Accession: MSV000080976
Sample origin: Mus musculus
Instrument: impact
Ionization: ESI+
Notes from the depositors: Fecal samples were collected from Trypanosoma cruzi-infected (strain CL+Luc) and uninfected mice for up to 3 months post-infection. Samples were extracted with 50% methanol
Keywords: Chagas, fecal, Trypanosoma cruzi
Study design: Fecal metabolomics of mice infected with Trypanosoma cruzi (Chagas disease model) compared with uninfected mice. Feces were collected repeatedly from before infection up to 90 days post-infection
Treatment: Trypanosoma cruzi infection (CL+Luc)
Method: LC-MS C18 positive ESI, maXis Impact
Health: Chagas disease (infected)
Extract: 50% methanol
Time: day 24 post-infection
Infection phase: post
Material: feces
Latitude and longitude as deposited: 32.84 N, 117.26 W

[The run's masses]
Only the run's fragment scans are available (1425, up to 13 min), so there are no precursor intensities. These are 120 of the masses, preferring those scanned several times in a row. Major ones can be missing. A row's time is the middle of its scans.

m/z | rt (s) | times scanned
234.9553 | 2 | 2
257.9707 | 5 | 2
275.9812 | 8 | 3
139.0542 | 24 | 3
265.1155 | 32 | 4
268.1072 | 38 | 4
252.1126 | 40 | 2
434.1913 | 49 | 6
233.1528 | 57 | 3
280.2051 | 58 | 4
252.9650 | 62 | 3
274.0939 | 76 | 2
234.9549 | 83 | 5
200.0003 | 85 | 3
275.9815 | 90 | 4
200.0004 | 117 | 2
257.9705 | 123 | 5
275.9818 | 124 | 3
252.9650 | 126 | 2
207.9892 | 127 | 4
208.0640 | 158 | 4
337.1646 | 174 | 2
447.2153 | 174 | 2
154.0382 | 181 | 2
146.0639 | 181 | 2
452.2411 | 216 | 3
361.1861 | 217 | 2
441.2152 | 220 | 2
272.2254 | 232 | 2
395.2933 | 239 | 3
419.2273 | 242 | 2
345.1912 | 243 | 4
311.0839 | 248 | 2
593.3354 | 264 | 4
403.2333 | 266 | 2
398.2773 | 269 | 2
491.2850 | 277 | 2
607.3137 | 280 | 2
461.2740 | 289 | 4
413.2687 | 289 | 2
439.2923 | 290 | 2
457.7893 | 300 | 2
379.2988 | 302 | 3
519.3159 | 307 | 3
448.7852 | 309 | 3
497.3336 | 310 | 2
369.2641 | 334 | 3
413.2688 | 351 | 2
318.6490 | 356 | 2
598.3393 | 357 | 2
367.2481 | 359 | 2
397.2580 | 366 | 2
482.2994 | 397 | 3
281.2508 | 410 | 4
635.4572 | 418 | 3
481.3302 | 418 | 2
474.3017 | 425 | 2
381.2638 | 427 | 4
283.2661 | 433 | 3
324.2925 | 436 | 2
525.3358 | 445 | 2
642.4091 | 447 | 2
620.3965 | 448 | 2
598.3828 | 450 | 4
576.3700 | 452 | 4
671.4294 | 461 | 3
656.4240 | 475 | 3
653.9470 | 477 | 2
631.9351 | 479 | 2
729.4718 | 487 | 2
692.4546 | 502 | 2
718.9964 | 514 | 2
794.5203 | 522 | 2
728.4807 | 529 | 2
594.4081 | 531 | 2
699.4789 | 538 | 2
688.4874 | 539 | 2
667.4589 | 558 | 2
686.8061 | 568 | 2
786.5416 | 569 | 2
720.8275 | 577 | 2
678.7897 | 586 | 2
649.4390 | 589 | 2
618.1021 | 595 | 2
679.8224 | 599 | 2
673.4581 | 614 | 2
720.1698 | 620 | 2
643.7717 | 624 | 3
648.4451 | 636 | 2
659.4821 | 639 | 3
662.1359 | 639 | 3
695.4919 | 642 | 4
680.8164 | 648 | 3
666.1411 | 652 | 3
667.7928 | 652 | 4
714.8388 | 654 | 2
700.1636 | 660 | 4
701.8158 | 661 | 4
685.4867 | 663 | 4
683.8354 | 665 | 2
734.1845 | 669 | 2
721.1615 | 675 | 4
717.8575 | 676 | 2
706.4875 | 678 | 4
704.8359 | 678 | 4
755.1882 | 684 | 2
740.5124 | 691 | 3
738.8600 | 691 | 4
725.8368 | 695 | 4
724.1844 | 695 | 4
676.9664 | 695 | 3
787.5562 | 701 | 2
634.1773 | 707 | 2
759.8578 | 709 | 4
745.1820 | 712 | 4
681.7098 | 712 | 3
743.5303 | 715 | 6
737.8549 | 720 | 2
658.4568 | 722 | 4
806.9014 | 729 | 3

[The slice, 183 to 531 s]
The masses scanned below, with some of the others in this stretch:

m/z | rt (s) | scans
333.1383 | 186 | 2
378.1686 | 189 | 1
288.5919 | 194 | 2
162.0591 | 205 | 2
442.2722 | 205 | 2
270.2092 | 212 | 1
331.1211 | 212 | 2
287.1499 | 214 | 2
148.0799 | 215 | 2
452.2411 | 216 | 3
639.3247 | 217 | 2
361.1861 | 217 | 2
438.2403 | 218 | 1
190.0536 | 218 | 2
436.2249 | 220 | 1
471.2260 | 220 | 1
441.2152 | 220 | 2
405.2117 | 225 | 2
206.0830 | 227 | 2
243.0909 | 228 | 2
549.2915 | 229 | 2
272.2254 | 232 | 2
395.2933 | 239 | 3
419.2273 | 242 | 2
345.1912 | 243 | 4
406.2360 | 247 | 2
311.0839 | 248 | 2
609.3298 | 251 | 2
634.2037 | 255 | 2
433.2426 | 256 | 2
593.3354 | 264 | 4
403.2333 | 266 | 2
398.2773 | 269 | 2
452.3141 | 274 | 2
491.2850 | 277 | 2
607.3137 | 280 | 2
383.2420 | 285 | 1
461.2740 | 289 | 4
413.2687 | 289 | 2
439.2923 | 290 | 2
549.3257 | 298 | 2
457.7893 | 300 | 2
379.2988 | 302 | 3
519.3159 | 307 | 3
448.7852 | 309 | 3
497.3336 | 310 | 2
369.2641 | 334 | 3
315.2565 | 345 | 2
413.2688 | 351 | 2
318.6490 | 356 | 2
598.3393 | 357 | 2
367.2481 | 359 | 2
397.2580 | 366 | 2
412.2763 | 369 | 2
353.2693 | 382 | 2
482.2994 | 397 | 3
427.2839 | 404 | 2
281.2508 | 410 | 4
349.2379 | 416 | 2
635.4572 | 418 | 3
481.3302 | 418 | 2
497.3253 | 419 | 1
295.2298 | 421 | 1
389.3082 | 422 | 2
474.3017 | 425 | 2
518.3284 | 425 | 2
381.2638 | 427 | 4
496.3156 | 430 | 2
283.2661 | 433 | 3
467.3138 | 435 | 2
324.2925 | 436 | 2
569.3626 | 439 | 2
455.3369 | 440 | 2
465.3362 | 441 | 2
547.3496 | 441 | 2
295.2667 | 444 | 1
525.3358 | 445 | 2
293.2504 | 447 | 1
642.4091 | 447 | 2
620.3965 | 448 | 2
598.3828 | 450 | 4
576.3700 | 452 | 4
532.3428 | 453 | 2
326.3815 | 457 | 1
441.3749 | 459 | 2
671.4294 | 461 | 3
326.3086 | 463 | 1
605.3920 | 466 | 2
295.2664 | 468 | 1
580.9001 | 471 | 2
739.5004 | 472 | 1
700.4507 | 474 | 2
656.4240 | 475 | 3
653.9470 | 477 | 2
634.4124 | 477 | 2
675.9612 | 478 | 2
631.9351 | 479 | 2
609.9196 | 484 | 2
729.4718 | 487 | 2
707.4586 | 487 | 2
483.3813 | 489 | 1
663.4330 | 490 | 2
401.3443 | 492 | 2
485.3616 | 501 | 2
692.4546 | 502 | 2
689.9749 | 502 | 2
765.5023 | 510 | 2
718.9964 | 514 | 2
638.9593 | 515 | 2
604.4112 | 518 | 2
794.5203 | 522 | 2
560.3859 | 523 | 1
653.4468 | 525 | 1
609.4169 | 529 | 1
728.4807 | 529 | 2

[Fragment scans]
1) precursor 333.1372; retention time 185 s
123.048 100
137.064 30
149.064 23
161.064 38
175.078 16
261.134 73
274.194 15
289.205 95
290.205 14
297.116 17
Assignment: Likely calcium adduct ion: CaC14H28NO3Cl+. (p = 0.52)

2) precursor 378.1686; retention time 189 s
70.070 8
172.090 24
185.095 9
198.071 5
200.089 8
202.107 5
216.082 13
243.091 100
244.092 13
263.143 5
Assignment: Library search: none. Candidate ion formulas, none certain: C18H24N3O6+, score 0.25.

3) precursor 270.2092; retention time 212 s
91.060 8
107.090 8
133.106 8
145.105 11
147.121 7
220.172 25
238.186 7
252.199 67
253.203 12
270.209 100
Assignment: Best ion formula, uncertain: C15H28NO3+. (p = 0.54).
Fragment ions: 270.209 C15H28NO3+ precursor; 252.199 C15H26NO2+ (loss of H2O); 220.172 C14H22NO+

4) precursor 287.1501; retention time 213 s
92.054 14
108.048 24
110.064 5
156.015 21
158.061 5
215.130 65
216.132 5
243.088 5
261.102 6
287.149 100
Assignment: Likely formula C12H24O6 ([M+Na]+, ion C12H24NaO6+). (p = 0.83). Class: Carboxylic acids and derivatives. This scan alone may not settle the call.
Ranked candidates for C12H24O6 [M+Na]+: 3-[2-[2-(2-propoxyethoxy)ethoxy]ethoxy]propanoic acid, CCCOCCOCCOCCOCCC(=O)O: 0.39; not listed: 0.61
Fragment ions: 287.149 C12H24NaO6+ precursor; 215.130 C11H19O4+

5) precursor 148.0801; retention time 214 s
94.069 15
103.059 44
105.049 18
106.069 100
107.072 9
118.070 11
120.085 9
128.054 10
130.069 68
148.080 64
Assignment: Likely formula C6H13NOS ([M+H]+, ion C6H14NOS+). This scan alone may not settle the call. (p = 0.76).
Fragment ions: 148.080 C6H14NOS+ precursor; 130.069 C6H12NS+ (loss of H2O); 120.085 C5H14NS+ (loss of CO); 118.070 C5H12NS+ (loss of CH2O); 106.069 C4H12NS+ (loss of C2H2O); 103.059 C5H11S+ (loss of CH3NO)

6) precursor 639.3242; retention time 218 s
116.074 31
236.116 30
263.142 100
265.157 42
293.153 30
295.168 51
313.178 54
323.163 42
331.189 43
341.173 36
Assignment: Best ion formula, uncertain: C30H47N4O11+. (p = 0.64).
Ranked candidates for C30H46N4O11 [M+H]+: CC(C)CC(NC(=O)C(NCC(=O)C(O)C(O)C(O)CO)C(C)O)C(=O)NC(Cc1ccccc1)C(=O)N1CCCC1C(=O)O (in silico): 0.14; not listed: 0.86
Fragment ions: 341.173 C16H25N2O6+; 331.189 C15H27N2O6+; 323.163 C16H23N2O5+; 313.178 C15H25N2O5+; 295.168 C15H23N2O4+; 265.157 C14H21N2O3+

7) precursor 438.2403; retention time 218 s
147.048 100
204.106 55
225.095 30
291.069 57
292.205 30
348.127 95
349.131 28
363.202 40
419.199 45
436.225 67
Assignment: Best ion formula, uncertain: C25H32N3O4+. Much of the strong signal is not assigned to this ion.

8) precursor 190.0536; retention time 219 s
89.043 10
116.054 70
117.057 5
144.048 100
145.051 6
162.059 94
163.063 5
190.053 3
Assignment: Reads as metal adduct ion. (p = 0.68)

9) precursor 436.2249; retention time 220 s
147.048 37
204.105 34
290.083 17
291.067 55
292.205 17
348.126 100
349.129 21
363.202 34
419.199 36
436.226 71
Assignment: Likely formula C25H29N3O4 ([M+H]+, ion C25H30N3O4+). (p = 0.84).
Ranked candidates for C25H29N3O4 [M+H]+: Cadabicine, O=C1C=Cc2ccc(O)c(c2)Oc2ccc(cc2)C=CC(=O)NCCCNCCCCN1: 0.18; O=C1C=Cc2ccc(cc2)Oc2cc(ccc2O)C=CC(=O)NCCCNCCCCN1 (in silico): 0.08; not listed: 0.74
Fragment ions: 436.226 C25H30N3O4+ precursor; 419.199 C25H27N2O4+ (loss of NH3); 348.126 C21H18NO4+ (loss of C4H12N2); 291.067 C18H11O4+; 290.083 C18H12NO3+

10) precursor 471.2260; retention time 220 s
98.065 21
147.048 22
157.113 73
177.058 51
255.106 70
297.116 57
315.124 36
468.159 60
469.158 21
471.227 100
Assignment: Best ion formula, uncertain: C24H31N4O6+. This scan alone may not settle the call.

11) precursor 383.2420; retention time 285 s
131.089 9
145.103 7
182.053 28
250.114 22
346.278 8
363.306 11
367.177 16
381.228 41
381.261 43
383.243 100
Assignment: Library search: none. Formula: undetermined.

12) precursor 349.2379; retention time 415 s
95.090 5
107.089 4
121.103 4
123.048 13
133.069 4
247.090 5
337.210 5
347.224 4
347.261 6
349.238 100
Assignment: Best ion formula, uncertain: C21H33O4+. This scan alone may not settle the call.

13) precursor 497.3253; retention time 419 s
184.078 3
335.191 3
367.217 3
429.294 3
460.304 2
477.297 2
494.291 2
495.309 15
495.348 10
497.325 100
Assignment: Best ion formula, uncertain: C29H46NaO5+. This scan alone may not settle the call.

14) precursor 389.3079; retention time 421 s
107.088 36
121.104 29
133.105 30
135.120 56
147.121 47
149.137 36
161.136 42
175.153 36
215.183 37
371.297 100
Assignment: Ion formula C25H41O3+; adduct and structure open. This scan alone may not settle the call. Much of the strong signal is not assigned to this ion.

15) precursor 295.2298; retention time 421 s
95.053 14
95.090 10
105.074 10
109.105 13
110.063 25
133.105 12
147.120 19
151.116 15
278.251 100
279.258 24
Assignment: Best ion formula, uncertain: C18H31O3+. This scan alone may not settle the call. Much of the strong signal is not assigned to this ion.

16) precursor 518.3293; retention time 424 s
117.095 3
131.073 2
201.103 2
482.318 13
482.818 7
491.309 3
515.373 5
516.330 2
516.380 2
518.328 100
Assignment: Best ion formula, uncertain: C26H49NO7P+. This scan alone may not settle the call.

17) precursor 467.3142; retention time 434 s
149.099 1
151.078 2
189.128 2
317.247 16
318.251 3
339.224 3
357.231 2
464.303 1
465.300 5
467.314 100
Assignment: Best ion formula, uncertain: C28H44NaO4+. This scan alone may not settle the call. (p = 0.78).
Fragment ions: 467.314 C28H44NaO4+ precursor; 151.078 C9H11O2+

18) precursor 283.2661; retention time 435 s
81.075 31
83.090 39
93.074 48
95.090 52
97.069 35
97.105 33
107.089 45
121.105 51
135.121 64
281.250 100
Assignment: Best ion formula, uncertain: C18H35O2+. Much of the strong signal is not assigned to this ion.

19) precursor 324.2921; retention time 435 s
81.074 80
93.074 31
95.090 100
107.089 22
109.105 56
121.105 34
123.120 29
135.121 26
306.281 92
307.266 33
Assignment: Best ion formula, uncertain: C20H38NO2+. This scan alone may not settle the call. Much of the strong signal is not assigned to this ion.

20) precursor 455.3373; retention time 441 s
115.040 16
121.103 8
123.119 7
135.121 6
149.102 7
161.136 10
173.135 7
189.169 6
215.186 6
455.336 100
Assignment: Ion formula C24H48NaO6+; adduct and structure open. This scan alone may not settle the call.

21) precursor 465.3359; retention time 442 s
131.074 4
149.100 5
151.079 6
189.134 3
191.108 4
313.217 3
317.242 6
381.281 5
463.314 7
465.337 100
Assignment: Ion formula C29H46NaO3+; adduct and structure open. Another ion of the same compound would help confirm this.

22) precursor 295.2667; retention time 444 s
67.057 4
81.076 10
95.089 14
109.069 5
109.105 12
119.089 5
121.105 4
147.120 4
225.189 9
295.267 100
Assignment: Best ion formula, uncertain: C19H35O2+. This scan alone may not settle the call.

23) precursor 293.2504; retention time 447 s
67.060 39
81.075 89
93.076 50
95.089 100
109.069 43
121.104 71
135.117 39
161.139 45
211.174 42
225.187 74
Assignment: Best ion formula, uncertain: C19H33O2+. Much of the strong signal is not assigned to this ion.

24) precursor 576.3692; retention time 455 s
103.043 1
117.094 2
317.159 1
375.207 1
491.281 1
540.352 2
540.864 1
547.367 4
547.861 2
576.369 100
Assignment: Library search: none. Formula: undetermined. Neutral losses: 2 H2O to 540.352.

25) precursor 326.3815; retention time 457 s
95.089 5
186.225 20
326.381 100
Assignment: Best ion formula, uncertain: C22H48N+. This scan alone may not settle the call.

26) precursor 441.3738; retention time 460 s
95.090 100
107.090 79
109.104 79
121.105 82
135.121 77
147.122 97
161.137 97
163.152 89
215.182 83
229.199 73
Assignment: Ion formula C30H49O2+; adduct and structure open. This scan alone may not settle the call. Much of the strong signal is not assigned to this ion.

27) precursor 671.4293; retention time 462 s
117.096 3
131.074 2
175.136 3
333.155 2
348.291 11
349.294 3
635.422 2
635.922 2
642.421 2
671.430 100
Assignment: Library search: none. Formula: undetermined.

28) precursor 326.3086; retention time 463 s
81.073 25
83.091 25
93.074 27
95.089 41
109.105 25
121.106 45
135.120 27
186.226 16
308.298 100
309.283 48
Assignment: Likely formula C20H39NO2 ([M+H]+, ion C20H40NO2+). Much of the strong signal is not assigned to this ion.

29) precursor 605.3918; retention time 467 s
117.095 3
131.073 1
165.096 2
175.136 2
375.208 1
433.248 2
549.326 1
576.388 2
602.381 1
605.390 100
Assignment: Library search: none. Formula: undetermined. Neutral losses: C4H8 to 549.326.

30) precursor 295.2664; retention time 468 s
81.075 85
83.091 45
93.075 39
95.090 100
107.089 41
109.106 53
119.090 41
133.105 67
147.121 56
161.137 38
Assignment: Best ion formula, uncertain: C19H35O2+. Much of the strong signal is not assigned to this ion.

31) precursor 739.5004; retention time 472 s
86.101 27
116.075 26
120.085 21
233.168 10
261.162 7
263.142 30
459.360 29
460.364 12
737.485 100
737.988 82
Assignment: Best ion formula, uncertain: C42H67N4O7+. This scan alone may not settle the call.

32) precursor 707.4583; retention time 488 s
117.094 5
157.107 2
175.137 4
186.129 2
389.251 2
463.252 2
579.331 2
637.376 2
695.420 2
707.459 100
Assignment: Best ion formula, uncertain: C34H68NaO13+. This scan alone may not settle the call.

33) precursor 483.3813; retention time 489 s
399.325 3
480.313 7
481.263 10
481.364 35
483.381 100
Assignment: Best ion formula, uncertain: C30H52NaO3+. This scan alone may not settle the call.

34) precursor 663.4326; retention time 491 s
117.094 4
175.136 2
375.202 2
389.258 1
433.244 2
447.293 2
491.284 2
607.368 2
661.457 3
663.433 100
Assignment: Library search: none. Formula: undetermined. Neutral losses: C4H8 to 607.368.

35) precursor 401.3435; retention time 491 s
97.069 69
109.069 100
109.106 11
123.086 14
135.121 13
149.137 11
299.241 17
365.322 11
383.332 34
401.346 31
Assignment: Likely formula C27H44O2 ([M+H]+, ion C27H45O2+). Much of the strong signal is not assigned to this ion.

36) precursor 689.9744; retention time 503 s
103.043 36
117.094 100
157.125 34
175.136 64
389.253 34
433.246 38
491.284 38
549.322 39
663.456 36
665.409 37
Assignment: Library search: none. Formula: undetermined.

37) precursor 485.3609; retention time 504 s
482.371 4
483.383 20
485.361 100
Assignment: Ion formula C29H50NaO4+; adduct and structure open. Another ion of the same compound would help confirm this.

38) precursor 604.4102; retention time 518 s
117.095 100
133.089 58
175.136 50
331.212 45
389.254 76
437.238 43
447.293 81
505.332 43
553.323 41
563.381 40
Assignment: Best ion formula, uncertain: C28H62NO10S+. The call may need more than this one scan.

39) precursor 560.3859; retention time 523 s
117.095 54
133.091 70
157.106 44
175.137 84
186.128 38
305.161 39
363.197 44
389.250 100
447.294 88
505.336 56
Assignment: Best ion formula, uncertain: C29H54NO9+. The call may need more than this one scan.

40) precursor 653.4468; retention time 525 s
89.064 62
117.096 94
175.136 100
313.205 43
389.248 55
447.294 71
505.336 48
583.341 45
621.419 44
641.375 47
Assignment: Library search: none. Formula: undetermined. Neutral losses: CH4O to 621.419.

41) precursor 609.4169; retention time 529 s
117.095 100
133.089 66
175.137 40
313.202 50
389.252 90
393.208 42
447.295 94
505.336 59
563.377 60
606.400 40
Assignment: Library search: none. Formula: undetermined. Neutral losses: C2H6O to 563.377.

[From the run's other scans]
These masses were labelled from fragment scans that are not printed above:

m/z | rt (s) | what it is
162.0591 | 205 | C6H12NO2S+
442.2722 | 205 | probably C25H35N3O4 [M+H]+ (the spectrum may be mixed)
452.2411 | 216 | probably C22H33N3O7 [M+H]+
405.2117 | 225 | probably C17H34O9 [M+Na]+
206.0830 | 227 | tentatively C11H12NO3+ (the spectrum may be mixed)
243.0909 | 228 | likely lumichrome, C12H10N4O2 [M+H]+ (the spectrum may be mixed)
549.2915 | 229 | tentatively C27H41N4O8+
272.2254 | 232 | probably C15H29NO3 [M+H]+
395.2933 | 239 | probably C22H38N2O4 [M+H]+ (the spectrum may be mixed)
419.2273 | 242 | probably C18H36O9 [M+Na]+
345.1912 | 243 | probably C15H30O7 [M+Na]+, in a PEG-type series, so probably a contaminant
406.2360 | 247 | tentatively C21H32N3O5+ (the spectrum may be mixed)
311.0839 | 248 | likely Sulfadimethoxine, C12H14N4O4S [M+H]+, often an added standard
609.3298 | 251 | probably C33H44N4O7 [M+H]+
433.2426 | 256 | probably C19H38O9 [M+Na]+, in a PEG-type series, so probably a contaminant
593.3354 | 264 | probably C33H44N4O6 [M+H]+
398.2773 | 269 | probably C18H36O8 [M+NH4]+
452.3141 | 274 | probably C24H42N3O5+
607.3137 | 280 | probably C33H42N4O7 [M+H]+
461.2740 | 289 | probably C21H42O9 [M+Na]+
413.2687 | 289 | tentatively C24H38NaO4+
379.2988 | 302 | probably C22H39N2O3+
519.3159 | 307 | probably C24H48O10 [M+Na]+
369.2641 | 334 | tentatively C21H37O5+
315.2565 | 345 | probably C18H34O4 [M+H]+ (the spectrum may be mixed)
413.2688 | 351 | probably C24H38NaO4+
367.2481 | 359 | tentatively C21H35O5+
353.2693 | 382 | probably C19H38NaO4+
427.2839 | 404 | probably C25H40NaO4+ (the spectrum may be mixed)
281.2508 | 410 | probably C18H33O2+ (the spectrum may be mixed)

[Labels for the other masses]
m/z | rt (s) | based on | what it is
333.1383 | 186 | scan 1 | probably a calcium adduct ion
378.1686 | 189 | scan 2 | unassigned
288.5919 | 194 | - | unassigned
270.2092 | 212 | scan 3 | tentatively C15H28NO3+
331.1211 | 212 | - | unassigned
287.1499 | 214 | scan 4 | probably C12H24O6 [M+Na]+
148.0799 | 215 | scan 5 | probably C6H13NOS [M+H]+
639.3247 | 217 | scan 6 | tentatively C30H47N4O11+
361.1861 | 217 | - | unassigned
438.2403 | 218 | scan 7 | tentatively C25H32N3O4+ (the spectrum may be mixed)
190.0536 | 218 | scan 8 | probably a metal adduct ion
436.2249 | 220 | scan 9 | probably C25H29N3O4 [M+H]+
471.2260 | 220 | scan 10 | tentatively C24H31N4O6+
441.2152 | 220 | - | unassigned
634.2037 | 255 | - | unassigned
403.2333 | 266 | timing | probably [M+Na]+ of the molecule that gives 398.2773 (C18H36O8)
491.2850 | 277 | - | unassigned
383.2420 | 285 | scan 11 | unassigned
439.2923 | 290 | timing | probably [M+H]+ of the molecule that gives 461.2740 (C21H42O9)
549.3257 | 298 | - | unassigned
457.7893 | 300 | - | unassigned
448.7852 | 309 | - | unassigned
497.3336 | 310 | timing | probably [M+H]+ of the molecule that gives 519.3159 (C24H48O10)
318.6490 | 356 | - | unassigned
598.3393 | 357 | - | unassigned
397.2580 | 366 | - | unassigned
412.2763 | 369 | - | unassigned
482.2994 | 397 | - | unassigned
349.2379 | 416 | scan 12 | tentatively C21H33O4+
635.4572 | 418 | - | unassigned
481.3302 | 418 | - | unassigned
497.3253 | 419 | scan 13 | tentatively C29H46NaO5+
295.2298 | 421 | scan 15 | tentatively C18H31O3+ (the spectrum may be mixed)
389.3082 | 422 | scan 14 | probably C25H41O3+ (the spectrum may be mixed)
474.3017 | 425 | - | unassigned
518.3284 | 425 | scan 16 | tentatively C26H49NO7P+
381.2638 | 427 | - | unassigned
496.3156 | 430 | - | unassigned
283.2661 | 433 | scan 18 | tentatively C18H35O2+ (the spectrum may be mixed)
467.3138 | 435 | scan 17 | tentatively C28H44NaO4+
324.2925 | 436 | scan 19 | tentatively C20H38NO2+ (the spectrum may be mixed)
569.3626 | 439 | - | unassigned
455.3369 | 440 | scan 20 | probably C24H48NaO6+
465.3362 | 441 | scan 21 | probably C29H46NaO3+
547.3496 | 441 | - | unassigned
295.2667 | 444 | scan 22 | tentatively C19H35O2+
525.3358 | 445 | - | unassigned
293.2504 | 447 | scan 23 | tentatively C19H33O2+ (the spectrum may be mixed)
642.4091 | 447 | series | probably a PEG-type polymer or detergent, in a series 44.026 Da apart in neutral mass
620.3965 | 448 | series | probably a PEG-type polymer or detergent, in a series 44.026 Da apart in neutral mass
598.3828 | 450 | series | probably a PEG-type polymer or detergent, in a series 44.026 Da apart in neutral mass
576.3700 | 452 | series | probably a PEG-type polymer or detergent, in a series 44.026 Da apart in neutral mass
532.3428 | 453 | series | probably a PEG-type polymer or detergent, in a series 44.026 Da apart in neutral mass
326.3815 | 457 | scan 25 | tentatively C22H48N+
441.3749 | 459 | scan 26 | probably C30H49O2+ (the spectrum may be mixed)
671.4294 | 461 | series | probably a PEG-type polymer or detergent, in a series 44.026 Da apart in neutral mass
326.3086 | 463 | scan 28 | probably C20H39NO2 [M+H]+ (the spectrum may be mixed)
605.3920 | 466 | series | probably a PEG-type polymer or detergent, in a series 44.026 Da apart in neutral mass
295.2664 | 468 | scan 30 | tentatively C19H35O2+ (the spectrum may be mixed)
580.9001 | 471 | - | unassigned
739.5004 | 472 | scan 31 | tentatively C42H67N4O7+
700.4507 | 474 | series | probably a PEG-type polymer or detergent, in a series 44.026 Da apart in neutral mass
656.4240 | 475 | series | probably a PEG-type polymer or detergent, in a series 44.026 Da apart in neutral mass
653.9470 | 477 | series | probably a PEG-type polymer or detergent, in a series 44.026 Da apart in neutral mass
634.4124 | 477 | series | probably a PEG-type polymer or detergent, in a series 44.026 Da apart in neutral mass
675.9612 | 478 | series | probably a PEG-type polymer or detergent, in a series 44.026 Da apart in neutral mass
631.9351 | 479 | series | probably a PEG-type polymer or detergent, in a series 44.026 Da apart in neutral mass
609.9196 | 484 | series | probably a PEG-type polymer or detergent, in a series 44.026 Da apart in neutral mass
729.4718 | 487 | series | probably a PEG-type polymer or detergent, in a series 44.026 Da apart in neutral mass
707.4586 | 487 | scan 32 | tentatively C34H68NaO13+, in a PEG-type series, so probably a contaminant
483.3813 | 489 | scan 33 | tentatively C30H52NaO3+
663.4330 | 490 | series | probably a PEG-type polymer or detergent, in a series 44.026 Da apart in neutral mass
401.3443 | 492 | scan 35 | probably C27H44O2 [M+H]+ (the spectrum may be mixed)
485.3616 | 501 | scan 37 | probably C29H50NaO4+
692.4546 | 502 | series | probably a PEG-type polymer or detergent, in a series 44.026 Da apart in neutral mass
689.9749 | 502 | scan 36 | unassigned
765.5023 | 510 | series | probably a PEG-type polymer or detergent, in a series 44.026 Da apart in neutral mass
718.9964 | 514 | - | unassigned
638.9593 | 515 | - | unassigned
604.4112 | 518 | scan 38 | tentatively C28H62NO10S+
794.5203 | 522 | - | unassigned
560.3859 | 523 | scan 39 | tentatively C29H54NO9+
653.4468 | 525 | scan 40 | unassigned
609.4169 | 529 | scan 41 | unassigned
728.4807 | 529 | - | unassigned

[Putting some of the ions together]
- At 269 s, 2 masses probably come from one molecule, C18H36O8: 398.2773 [M+NH4]+ and 403.2333 [M+Na]+.
- At 289 s, 2 masses probably come from one molecule, C21H42O9: 461.2740 [M+Na]+ and 439.2923 [M+H]+.
- At 307 s, 2 masses probably come from one molecule, C24H48O10: 519.3159 [M+Na]+ and 497.3336 [M+H]+.